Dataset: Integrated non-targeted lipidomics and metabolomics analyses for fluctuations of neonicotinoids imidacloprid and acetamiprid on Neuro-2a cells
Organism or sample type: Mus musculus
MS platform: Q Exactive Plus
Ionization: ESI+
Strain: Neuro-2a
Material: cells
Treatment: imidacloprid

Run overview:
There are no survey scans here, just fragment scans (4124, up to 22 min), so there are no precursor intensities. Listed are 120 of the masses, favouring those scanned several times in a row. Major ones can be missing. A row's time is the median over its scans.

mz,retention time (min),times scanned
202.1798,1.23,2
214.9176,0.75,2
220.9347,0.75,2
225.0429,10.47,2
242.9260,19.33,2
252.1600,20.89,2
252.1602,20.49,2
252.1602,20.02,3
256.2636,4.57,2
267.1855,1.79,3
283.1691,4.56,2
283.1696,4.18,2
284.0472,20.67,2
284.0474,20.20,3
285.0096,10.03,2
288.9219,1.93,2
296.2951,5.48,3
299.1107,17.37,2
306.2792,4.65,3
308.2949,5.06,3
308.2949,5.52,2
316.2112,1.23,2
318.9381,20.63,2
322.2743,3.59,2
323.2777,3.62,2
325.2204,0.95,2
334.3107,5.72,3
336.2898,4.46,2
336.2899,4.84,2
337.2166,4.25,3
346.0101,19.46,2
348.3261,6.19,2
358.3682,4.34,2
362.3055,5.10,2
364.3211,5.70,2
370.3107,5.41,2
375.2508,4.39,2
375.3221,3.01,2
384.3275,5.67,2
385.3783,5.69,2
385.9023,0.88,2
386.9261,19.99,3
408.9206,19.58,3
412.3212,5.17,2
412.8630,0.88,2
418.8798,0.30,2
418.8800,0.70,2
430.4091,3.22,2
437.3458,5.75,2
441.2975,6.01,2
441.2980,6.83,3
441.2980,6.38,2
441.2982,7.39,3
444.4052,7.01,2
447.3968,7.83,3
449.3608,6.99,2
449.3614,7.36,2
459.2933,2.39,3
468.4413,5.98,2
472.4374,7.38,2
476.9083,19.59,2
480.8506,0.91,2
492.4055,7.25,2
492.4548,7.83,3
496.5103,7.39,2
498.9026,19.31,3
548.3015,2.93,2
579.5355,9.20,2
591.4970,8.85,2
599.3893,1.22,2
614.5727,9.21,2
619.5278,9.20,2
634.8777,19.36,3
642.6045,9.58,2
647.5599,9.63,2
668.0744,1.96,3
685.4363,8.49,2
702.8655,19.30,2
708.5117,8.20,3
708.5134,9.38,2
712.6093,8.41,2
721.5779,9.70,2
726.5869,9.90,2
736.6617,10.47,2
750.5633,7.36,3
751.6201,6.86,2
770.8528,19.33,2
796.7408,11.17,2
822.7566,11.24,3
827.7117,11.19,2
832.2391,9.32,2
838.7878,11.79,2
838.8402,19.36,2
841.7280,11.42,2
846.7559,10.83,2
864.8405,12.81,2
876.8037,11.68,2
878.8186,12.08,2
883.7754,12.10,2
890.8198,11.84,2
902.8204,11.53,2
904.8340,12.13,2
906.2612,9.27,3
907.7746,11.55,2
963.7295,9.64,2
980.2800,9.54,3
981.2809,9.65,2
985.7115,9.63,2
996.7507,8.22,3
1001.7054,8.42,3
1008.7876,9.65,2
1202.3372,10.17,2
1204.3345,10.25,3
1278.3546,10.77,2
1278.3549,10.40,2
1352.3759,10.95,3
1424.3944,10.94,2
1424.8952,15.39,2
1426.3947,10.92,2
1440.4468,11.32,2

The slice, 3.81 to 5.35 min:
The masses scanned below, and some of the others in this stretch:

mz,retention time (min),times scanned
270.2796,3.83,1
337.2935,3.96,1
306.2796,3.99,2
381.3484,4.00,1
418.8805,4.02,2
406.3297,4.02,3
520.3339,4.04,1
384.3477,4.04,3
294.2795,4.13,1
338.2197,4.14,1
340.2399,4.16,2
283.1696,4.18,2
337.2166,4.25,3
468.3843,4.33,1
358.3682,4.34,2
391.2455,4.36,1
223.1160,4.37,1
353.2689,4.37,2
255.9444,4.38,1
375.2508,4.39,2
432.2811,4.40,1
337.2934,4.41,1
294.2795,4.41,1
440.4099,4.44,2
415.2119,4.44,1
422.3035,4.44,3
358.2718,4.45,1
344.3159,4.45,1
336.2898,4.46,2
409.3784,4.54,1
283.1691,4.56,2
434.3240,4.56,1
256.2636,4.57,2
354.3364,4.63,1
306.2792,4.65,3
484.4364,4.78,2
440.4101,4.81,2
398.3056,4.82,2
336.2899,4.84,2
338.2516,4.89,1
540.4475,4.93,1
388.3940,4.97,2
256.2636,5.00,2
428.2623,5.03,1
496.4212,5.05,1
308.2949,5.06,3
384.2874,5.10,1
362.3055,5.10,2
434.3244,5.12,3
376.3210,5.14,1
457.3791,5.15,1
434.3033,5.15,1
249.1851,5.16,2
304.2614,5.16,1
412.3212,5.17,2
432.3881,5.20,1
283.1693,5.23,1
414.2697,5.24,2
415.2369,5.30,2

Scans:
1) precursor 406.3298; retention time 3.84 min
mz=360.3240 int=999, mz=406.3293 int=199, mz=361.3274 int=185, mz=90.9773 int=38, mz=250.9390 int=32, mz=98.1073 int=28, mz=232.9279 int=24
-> Ion formula C23H45NNaO3+; adduct and structure open. This ion alone may not settle the call. Confidence 0.97.
Fragment ions: 360.3240 C22H43NNaO+ (CH2O2 lost); 406.3293 precursor

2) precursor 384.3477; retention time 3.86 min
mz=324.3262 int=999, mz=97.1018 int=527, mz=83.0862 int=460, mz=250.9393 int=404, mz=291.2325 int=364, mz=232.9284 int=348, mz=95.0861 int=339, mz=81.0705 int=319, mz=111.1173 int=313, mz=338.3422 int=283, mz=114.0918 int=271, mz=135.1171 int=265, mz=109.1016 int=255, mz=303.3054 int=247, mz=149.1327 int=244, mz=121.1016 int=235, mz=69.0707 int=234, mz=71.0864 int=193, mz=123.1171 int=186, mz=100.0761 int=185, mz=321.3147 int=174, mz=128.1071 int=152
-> Ion formula C23H46NO3+; adduct and structure open. Confidence 0.99.
Fragment ions: 69.0707 C5H9+; 71.0864 C5H11+; 81.0705 C6H9+; 83.0862 C6H11+; 95.0861 C7H11+; 97.1018 C7H13+; 100.0761 C5H10NO+; 109.1016 C8H13+; 111.1173 C8H15+; 114.0918 C6H12NO+; 121.1016 C9H13+; 128.1071 C7H14NO+; 135.1171 C10H15+; 149.1327 C11H17+; 303.3054 C22H39+; 324.3262 C21H42NO+ (C2H4O2 lost); 338.3422 C22H44NO+ (CH2O2 lost)

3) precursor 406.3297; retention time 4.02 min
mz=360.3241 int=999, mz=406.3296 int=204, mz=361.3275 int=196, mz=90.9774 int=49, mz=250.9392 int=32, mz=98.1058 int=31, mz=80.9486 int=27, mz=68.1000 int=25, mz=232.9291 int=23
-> Ion formula C23H45NNaO3+; adduct and structure open. This ion alone may not settle the call. Confidence 0.97.
Fragment ions: 360.3241 C22H43NNaO+ (CH2O2 lost); 406.3296 precursor

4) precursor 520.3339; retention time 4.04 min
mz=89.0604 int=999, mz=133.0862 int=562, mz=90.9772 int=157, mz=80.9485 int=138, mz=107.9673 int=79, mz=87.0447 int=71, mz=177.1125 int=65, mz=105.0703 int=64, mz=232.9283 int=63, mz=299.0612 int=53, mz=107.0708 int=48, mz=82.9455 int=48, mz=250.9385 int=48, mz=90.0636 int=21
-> undecaethylene glycol, OCCOCCOCCOCCOCCOCCOCCOCCOCCOCCOCCO or a close isomer (C22H46O12, [M+NH4]+). Confidence 0.91. Class: Organooxygen compounds.
Fragment ions: 87.0447 C4H7O2+; 89.0604 C4H9O2+; 105.0703 C8H9+; 107.0708 C4H11O3+; 133.0862 C6H13O3+; 177.1125 C8H17O4+
Structure candidates for C22H46O12 [M+NH4]+, most likely first: 41% undecaethylene glycol, OCCOCCOCCOCCOCCOCCOCCOCCOCCOCCOCCO; 59% none of these

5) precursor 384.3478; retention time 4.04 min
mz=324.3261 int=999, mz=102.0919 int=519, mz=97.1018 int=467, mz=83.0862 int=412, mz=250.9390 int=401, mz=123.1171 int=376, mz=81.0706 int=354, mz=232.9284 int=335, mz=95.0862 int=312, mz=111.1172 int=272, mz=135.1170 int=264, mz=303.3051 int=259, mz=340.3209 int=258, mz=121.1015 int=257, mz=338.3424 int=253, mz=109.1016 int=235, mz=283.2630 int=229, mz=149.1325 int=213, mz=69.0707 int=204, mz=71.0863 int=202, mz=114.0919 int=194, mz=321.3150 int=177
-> Ion formula C23H46NO3+; adduct and structure open. Confidence 0.99.
Fragment ions: 69.0707 C5H9+; 71.0863 C5H11+; 81.0706 C6H9+; 83.0862 C6H11+; 95.0862 C7H11+; 97.1018 C7H13+; 102.0919 C5H12NO+; 109.1016 C8H13+; 111.1172 C8H15+; 114.0919 C6H12NO+; 121.1015 C9H13+; 135.1170 C10H15+; 149.1325 C11H17+; 303.3051 C22H39+; 324.3261 C21H42NO+ (C2H4O2 lost); 338.3424 C22H44NO+ (CH2O2 lost); 340.3209 C21H42NO2+ (C2H4O lost)

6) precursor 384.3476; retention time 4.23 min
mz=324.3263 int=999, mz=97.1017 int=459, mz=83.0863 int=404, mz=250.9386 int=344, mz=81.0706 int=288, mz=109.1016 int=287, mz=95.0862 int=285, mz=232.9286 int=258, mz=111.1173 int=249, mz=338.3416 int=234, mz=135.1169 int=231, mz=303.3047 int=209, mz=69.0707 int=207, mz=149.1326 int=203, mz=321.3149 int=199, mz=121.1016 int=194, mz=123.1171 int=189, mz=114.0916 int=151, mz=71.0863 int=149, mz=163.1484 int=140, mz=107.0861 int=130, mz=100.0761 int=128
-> Ion formula C23H46NO3+; adduct and structure open. Confidence 0.99.
Fragment ions: 69.0707 C5H9+; 71.0863 C5H11+; 81.0706 C6H9+; 83.0863 C6H11+; 95.0862 C7H11+; 97.1017 C7H13+; 100.0761 C5H10NO+; 107.0861 C8H11+; 109.1016 C8H13+; 111.1173 C8H15+; 114.0916 C6H12NO+; 121.1016 C9H13+; 135.1169 C10H15+; 149.1326 C11H17+; 163.1484 C12H19+; 303.3047 C22H39+; 324.3263 C21H42NO+ (C2H4O2 lost); 338.3416 C22H44NO+ (CH2O2 lost)

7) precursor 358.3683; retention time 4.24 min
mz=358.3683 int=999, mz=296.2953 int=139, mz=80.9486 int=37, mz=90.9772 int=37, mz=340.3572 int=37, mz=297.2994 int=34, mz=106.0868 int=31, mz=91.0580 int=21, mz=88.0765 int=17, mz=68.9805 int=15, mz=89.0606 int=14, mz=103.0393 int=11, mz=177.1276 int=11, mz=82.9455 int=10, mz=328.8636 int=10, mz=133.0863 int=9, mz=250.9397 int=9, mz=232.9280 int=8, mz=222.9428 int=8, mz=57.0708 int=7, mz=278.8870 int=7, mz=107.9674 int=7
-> Ion formula C22H48NO2+; adduct and structure open. Confidence 1.00.
Fragment ions: 57.0708 C4H9+; 296.2953 C19H38NO+; 358.3683 precursor

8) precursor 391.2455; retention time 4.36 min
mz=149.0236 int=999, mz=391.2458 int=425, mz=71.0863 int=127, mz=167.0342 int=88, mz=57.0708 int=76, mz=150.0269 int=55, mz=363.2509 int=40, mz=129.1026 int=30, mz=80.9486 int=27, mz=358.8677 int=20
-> Best ion formula, uncertain: C21H36NaO5+. This spectrum alone may not be enough to confirm it. Confidence 0.69.
Fragment ions: 57.0708 C4H9+; 71.0863 C5H11+; 149.0236 C8H5O3+; 167.0342 C8H7O4+; 363.2509 C20H36NaO4+ (CO lost); 391.2458 precursor
Structure candidates for C21H36O5 [M+Na]+, most likely first: 6% 1,2r-diacetoxy-4r-hydroxy-n-heptadeca-16-yne, C#CCCCCCCCCCCCC(O)CC(COC(C)=O)OC(C)=O; 6% [(2R,4R)-2-acetyloxy-1-hydroxyheptadec-16-yn-4-yl] acetate, C#CCCCCCCCCCCCC(CC(CO)OC(C)=O)OC(C)=O; 3% 1,4r-diacetoxy-2r-hydroxy-n-heptadec-16-yne, C#CCCCCCCCCCCCC(CC(O)COC(C)=O)OC(C)=O; 85% none of these

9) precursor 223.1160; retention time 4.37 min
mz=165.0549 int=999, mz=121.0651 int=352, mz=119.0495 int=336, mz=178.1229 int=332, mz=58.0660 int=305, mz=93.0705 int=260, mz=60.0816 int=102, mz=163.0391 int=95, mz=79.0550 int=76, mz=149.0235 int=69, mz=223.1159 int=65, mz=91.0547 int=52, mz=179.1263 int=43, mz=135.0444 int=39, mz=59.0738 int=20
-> Ion formula C12H16NO3+; adduct and structure open. What was isolated is the M+1 isotope of that ion. Confidence 0.98.

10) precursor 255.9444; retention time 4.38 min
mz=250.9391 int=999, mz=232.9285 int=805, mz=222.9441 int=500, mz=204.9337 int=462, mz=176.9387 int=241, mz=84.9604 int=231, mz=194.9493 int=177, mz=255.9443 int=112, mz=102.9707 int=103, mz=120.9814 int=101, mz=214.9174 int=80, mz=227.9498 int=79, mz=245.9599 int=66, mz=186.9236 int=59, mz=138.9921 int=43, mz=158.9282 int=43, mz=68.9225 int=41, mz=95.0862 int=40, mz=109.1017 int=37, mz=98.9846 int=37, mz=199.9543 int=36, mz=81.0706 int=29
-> Likely inorganic or metal-containing ion. Confidence 0.80.

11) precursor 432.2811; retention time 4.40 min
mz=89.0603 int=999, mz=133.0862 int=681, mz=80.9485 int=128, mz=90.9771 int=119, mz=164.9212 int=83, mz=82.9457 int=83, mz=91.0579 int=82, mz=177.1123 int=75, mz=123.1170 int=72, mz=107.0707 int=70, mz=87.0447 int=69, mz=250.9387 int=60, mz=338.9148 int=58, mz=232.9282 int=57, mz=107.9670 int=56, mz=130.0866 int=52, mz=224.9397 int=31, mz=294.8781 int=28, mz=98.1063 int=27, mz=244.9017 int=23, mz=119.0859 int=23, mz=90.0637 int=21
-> Likely Nonaethylene glycol, OCCOCCOCCOCCOCCOCCOCCOCCOCCO or a close isomer (C18H38O10, [M+NH4]+). Confidence 0.81. Class: Organooxygen compounds.
Fragment ions: 87.0447 C4H7O2+; 89.0603 C4H9O2+; 107.0707 C4H11O3+; 133.0862 C6H13O3+; 177.1123 C8H17O4+
Structure candidates for C18H38O10 [M+NH4]+, most likely first: 40% Nonaethylene glycol, OCCOCCOCCOCCOCCOCCOCCOCCOCCO; 60% none of these

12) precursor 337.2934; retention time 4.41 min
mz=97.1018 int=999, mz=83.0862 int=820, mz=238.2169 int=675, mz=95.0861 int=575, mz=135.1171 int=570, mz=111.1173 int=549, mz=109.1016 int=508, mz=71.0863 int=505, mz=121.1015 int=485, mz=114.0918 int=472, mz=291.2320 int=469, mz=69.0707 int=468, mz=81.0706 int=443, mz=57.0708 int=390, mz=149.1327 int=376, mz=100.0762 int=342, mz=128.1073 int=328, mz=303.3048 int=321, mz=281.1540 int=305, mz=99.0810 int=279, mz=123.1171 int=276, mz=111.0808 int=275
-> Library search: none. No formula scored well. By mass alone: 149.1327 C11H17+, 135.1171 C10H15+, 121.1015 C9H13+, 114.0918 C6H12NO+, 111.1173 C8H15+, 111.0808 C7H11O+, 109.1016 C8H13+, 100.0762 C5H10NO+, 99.0810 C6H11O+, 97.1018 C7H13+, 95.0861 C7H11+, 83.0862 C6H11+, 81.0706 C6H9+, 71.0863 C5H11+, 69.0707 C5H9+, 57.0708 C4H9+.

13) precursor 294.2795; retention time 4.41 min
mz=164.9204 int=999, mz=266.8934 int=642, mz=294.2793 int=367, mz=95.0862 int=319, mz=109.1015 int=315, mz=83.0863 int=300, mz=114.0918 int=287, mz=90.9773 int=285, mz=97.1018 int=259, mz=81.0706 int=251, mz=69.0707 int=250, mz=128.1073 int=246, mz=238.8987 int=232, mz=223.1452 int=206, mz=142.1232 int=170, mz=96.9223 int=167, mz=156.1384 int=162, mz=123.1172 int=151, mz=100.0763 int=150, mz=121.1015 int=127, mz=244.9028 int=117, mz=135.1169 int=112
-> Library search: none. No formula scored well. By mass alone: 142.1232 C8H16NO+, 135.1169 C10H15+, 121.1015 C9H13+, 114.0918 C6H12NO+, 109.1015 C8H13+, 100.0763 C5H10NO+, 97.1018 C7H13+, 95.0862 C7H11+, 83.0863 C6H11+, 81.0706 C6H9+, 69.0707 C5H9+.

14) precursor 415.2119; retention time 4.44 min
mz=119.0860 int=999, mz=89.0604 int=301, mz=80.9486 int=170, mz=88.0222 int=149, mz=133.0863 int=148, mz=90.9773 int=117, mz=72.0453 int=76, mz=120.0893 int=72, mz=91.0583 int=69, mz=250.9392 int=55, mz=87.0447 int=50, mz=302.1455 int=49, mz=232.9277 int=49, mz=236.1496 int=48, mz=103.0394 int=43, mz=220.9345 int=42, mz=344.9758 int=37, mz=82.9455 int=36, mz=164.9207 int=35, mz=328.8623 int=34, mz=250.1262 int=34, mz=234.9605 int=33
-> C24H31O6+; most likely C24H30O6 as [M+H]+. No structure assigned. Confidence 0.72.
Fragment ions: 87.0447 C4H7O2+; 103.0394 C4H7O3+; 119.0860 C9H11+

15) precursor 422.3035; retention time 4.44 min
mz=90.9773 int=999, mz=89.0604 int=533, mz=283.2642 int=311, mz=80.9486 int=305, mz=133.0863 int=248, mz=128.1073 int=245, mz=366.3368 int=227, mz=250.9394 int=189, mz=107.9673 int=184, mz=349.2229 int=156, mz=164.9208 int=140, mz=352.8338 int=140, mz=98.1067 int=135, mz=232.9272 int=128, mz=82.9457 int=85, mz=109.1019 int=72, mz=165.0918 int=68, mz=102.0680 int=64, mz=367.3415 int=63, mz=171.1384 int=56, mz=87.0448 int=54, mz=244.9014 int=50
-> Ion formula C23H45KNO3+; adduct and structure open. This ion alone may not settle the call. Much of the strong signal is not assigned to this ion.

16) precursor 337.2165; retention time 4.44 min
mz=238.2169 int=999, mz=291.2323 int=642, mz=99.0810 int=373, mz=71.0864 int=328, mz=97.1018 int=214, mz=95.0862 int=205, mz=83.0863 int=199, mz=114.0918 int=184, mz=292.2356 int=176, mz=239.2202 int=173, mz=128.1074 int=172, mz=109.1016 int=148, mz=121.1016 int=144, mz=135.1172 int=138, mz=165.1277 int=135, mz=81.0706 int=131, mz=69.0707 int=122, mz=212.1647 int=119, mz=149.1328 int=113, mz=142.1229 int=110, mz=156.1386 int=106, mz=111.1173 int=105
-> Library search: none. No formula scored well. By mass alone: 149.1328 C11H17+, 135.1172 C10H15+, 121.1016 C9H13+, 114.0918 C6H12NO+, 111.1173 C8H15+, 109.1016 C8H13+, 99.0810 C6H11O+, 97.1018 C7H13+, 95.0862 C7H11+, 83.0863 C6H11+, 81.0706 C6H9+, 71.0864 C5H11+, 69.0707 C5H9+.

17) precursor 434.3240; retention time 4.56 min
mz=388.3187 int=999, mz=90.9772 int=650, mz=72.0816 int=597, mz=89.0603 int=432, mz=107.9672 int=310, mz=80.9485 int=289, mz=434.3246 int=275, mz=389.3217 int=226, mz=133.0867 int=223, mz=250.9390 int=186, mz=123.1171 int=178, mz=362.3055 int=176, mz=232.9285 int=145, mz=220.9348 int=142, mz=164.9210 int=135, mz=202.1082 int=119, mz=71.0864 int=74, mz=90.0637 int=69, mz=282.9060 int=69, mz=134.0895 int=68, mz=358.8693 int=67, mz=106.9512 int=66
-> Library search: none. No formula scored well. Mass differences fit CH2O2 to 388.3187. By mass alone: 133.0867 C6H13O3+, 89.0603 C4H9O2+, 72.0816 C4H10N+, 71.0864 C5H11+. Commonly read as 133.0867 (polyethylene glycol unit), 89.0603 (polyethylene glycol unit), though other structures fit.

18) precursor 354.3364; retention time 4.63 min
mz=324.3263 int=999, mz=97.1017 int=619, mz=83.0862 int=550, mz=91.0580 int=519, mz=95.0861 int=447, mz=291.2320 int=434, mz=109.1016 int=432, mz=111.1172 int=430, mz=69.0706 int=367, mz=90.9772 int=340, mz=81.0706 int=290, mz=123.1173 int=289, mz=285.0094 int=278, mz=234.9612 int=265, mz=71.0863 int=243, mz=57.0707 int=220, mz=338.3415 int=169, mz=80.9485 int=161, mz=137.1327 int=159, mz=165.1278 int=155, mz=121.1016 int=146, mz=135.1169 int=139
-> Ion formula C22H44NO2+; adduct and structure open. Confidence 0.94.
Fragment ions: 57.0707 C4H9+; 69.0706 C5H9+; 71.0863 C5H11+; 81.0706 C6H9+; 83.0862 C6H11+; 95.0861 C7H11+; 97.1017 C7H13+; 109.1016 C8H13+; 111.1172 C8H15+; 121.1016 C9H13+; 135.1169 C10H15+; 137.1327 C10H17+; 165.1278 C11H17O+; 324.3263 C21H42NO+ (CH2O lost)

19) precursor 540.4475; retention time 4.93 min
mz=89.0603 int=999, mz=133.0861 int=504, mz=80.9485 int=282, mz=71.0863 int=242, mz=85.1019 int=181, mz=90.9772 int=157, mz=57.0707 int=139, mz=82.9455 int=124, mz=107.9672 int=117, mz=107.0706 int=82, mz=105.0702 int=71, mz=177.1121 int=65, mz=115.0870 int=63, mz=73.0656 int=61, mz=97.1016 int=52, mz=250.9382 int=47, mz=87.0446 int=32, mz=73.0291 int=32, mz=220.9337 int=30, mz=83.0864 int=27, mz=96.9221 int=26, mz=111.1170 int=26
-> [M+NH4]+ of C28H58O8; a weak lead is CCCCCCCCCCCCCCOCCOCCOCCOCCOCCOCCOCCO or something close to it. Confidence 0.52. Class: Organooxygen compounds.
Fragment ions: 57.0707 C4H9+; 71.0863 C5H11+; 73.0656 C4H9O+; 85.1019 C6H13+; 97.1016 C7H13+; 105.0702 C8H9+; 107.0706 C4H11O3+
Structure candidates for C28H58O8 [M+NH4]+, most likely first: 35% CCCCCCCCCCCCCCOCCOCCOCCOCCOCCOCCOCCO; 65% none of these

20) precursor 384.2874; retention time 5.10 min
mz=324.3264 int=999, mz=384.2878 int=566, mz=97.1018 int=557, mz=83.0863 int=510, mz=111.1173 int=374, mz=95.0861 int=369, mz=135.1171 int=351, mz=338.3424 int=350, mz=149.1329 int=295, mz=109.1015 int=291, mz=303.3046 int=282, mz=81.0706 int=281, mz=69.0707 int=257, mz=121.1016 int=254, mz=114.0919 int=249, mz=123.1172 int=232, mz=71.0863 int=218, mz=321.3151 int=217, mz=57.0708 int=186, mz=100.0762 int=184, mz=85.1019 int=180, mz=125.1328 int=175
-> C23H39NNaO2+; most likely C23H39NO2 as [M+Na]+. No structure assigned. This ion alone may not settle the call. Confidence 0.74.
Fragment ions: 57.0708 C4H9+; 69.0707 C5H9+; 71.0863 C5H11+; 81.0706 C6H9+; 83.0863 C6H11+; 85.1019 C6H13+; 95.0861 C7H11+; 97.1018 C7H13+; 100.0762 C5H10NO+; 109.1015 C8H13+; 111.1173 C8H15+; 114.0919 C6H12NO+; 121.1016 C9H13+; 125.1328 C9H17+; 135.1171 C10H15+; 149.1329 C11H17+; 303.3046 C22H39+ (CNNaO2 lost); 384.2878 precursor

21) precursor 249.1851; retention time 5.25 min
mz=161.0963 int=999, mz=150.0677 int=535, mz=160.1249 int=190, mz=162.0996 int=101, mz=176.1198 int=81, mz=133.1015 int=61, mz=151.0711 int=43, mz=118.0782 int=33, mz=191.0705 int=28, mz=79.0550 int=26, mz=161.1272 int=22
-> C16H25O2+; most likely C16H24O2 as [M+H]+. No structure assigned. Confidence 0.86.
Fragment ions: 133.1015 C10H13+ (C6H12O2 lost); 150.0677 C9H10O2+•; 160.1249 C12H16+•; 161.0963 C11H13O+ (C5H12O lost)

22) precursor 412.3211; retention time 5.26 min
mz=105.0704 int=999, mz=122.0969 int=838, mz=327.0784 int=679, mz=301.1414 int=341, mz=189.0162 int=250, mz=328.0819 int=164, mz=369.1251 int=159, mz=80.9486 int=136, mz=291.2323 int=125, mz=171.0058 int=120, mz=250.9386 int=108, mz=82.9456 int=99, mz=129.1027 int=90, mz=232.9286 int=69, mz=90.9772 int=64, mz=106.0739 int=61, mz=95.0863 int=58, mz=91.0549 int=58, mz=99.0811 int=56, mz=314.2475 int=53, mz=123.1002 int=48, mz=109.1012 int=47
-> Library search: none. No formula scored well. By mass alone: 129.1027 C6H13N2O+, 122.0969 C8H12N+, 105.0704 C8H9+, 99.0811 C6H11O+, 95.0863 C7H11+, 91.0549 C7H7+.

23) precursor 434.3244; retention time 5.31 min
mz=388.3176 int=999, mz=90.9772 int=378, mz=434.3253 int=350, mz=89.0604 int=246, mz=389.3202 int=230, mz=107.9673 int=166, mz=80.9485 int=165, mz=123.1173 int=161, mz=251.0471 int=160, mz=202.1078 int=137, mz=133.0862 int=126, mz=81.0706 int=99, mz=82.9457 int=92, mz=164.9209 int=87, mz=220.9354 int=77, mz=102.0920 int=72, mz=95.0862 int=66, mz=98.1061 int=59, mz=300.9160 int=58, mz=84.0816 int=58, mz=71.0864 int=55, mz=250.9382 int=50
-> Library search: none. No formula scored well. By mass alone: 102.0920 C5H12NO+, 95.0862 C7H11+, 89.0604 C4H9O2+, 84.0816 C5H10N+, 81.0706 C6H9+, 71.0864 C5H11+. Commonly read as 89.0604 (polyethylene glycol unit), though other structures fit.

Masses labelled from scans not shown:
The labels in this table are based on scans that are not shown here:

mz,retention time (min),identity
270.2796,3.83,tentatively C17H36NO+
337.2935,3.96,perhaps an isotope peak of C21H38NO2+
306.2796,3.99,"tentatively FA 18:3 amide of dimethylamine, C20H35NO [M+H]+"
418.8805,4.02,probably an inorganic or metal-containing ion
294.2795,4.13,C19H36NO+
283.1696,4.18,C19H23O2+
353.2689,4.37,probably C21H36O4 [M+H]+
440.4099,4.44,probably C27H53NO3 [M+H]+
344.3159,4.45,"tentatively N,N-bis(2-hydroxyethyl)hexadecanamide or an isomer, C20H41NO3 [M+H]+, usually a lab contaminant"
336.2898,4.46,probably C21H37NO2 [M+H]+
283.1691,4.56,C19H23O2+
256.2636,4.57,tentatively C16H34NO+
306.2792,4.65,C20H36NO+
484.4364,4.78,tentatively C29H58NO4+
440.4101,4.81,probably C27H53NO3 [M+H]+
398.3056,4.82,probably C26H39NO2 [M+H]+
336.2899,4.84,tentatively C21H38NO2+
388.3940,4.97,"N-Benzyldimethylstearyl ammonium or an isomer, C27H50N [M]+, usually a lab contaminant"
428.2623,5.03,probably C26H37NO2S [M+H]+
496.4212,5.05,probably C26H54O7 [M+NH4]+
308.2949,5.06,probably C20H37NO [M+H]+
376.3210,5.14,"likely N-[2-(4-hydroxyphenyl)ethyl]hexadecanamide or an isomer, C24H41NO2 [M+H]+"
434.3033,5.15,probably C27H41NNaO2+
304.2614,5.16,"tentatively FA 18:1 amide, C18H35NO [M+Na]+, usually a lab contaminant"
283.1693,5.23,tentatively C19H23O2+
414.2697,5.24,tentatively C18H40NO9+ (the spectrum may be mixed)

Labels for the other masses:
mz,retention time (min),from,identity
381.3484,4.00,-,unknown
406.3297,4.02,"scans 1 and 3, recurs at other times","probably C23H45NNaO3+ (perhaps background, or a peak's tail)"
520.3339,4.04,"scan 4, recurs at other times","undecaethylene glycol or an isomer, C22H46O12 [M+NH4]+, usually a lab contaminant (perhaps background, or a peak's tail)"
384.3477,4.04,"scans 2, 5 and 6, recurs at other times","C23H46NO3+ (perhaps background, or a peak's tail)"
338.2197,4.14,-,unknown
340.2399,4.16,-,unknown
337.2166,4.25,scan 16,unknown
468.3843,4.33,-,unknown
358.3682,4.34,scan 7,C22H48NO2+
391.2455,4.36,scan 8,tentatively C21H36NaO5+
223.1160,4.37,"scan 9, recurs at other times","perhaps an isotope peak of C12H16NO3+ (perhaps background, or a peak's tail)"
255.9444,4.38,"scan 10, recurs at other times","probably an inorganic or metal-containing ion (perhaps background, or a peak's tail)"
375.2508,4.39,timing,probably [M+Na]+ of the molecule that gives 353.2689 (C21H36O4)
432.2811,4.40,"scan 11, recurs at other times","likely Nonaethylene glycol or an isomer, C18H38O10 [M+NH4]+, usually a lab contaminant (perhaps background, or a peak's tail)"
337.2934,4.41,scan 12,unknown
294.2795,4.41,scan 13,unknown
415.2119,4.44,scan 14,probably C24H30O6 [M+H]+
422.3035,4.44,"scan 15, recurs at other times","probably C23H45KNO3+ (the spectrum may be mixed) (perhaps background, or a peak's tail)"
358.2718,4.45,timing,probably [M+Na]+ of the molecule that gives 336.2898 (C21H37NO2)
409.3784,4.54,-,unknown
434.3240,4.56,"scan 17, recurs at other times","unknown (perhaps background, or a peak's tail)"
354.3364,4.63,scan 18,C22H44NO2+
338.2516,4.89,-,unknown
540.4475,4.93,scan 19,"tentatively CCCCCCCCCCCCCCOCCOCCOCCOCCOCCOCCOCCO or an isomer, C28H58O8 [M+NH4]+, usually a lab contaminant"
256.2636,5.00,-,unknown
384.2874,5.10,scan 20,probably C23H39NO2 [M+Na]+
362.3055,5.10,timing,probably [M+H]+ of the molecule that gives 384.2874 (C23H39NO2)
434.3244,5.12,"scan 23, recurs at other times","unknown (perhaps background, or a peak's tail)"
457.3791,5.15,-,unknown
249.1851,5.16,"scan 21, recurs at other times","probably C16H24O2 [M+H]+ (perhaps background, or a peak's tail)"
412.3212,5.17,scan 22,unknown
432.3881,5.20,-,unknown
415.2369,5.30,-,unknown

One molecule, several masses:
- At 4.37 min, 2 masses probably come from one molecule, C21H36O4: 353.2689 [M+H]+ and 375.2508 [M+Na]+.
- At 4.46 min, 2 masses probably come from one molecule, C21H37NO2: 336.2898 [M+H]+ and 358.2718 [M+Na]+.
- At 5.10 min, 2 masses probably come from one molecule, C23H39NO2: 384.2874 [M+Na]+ and 362.3055 [M+H]+.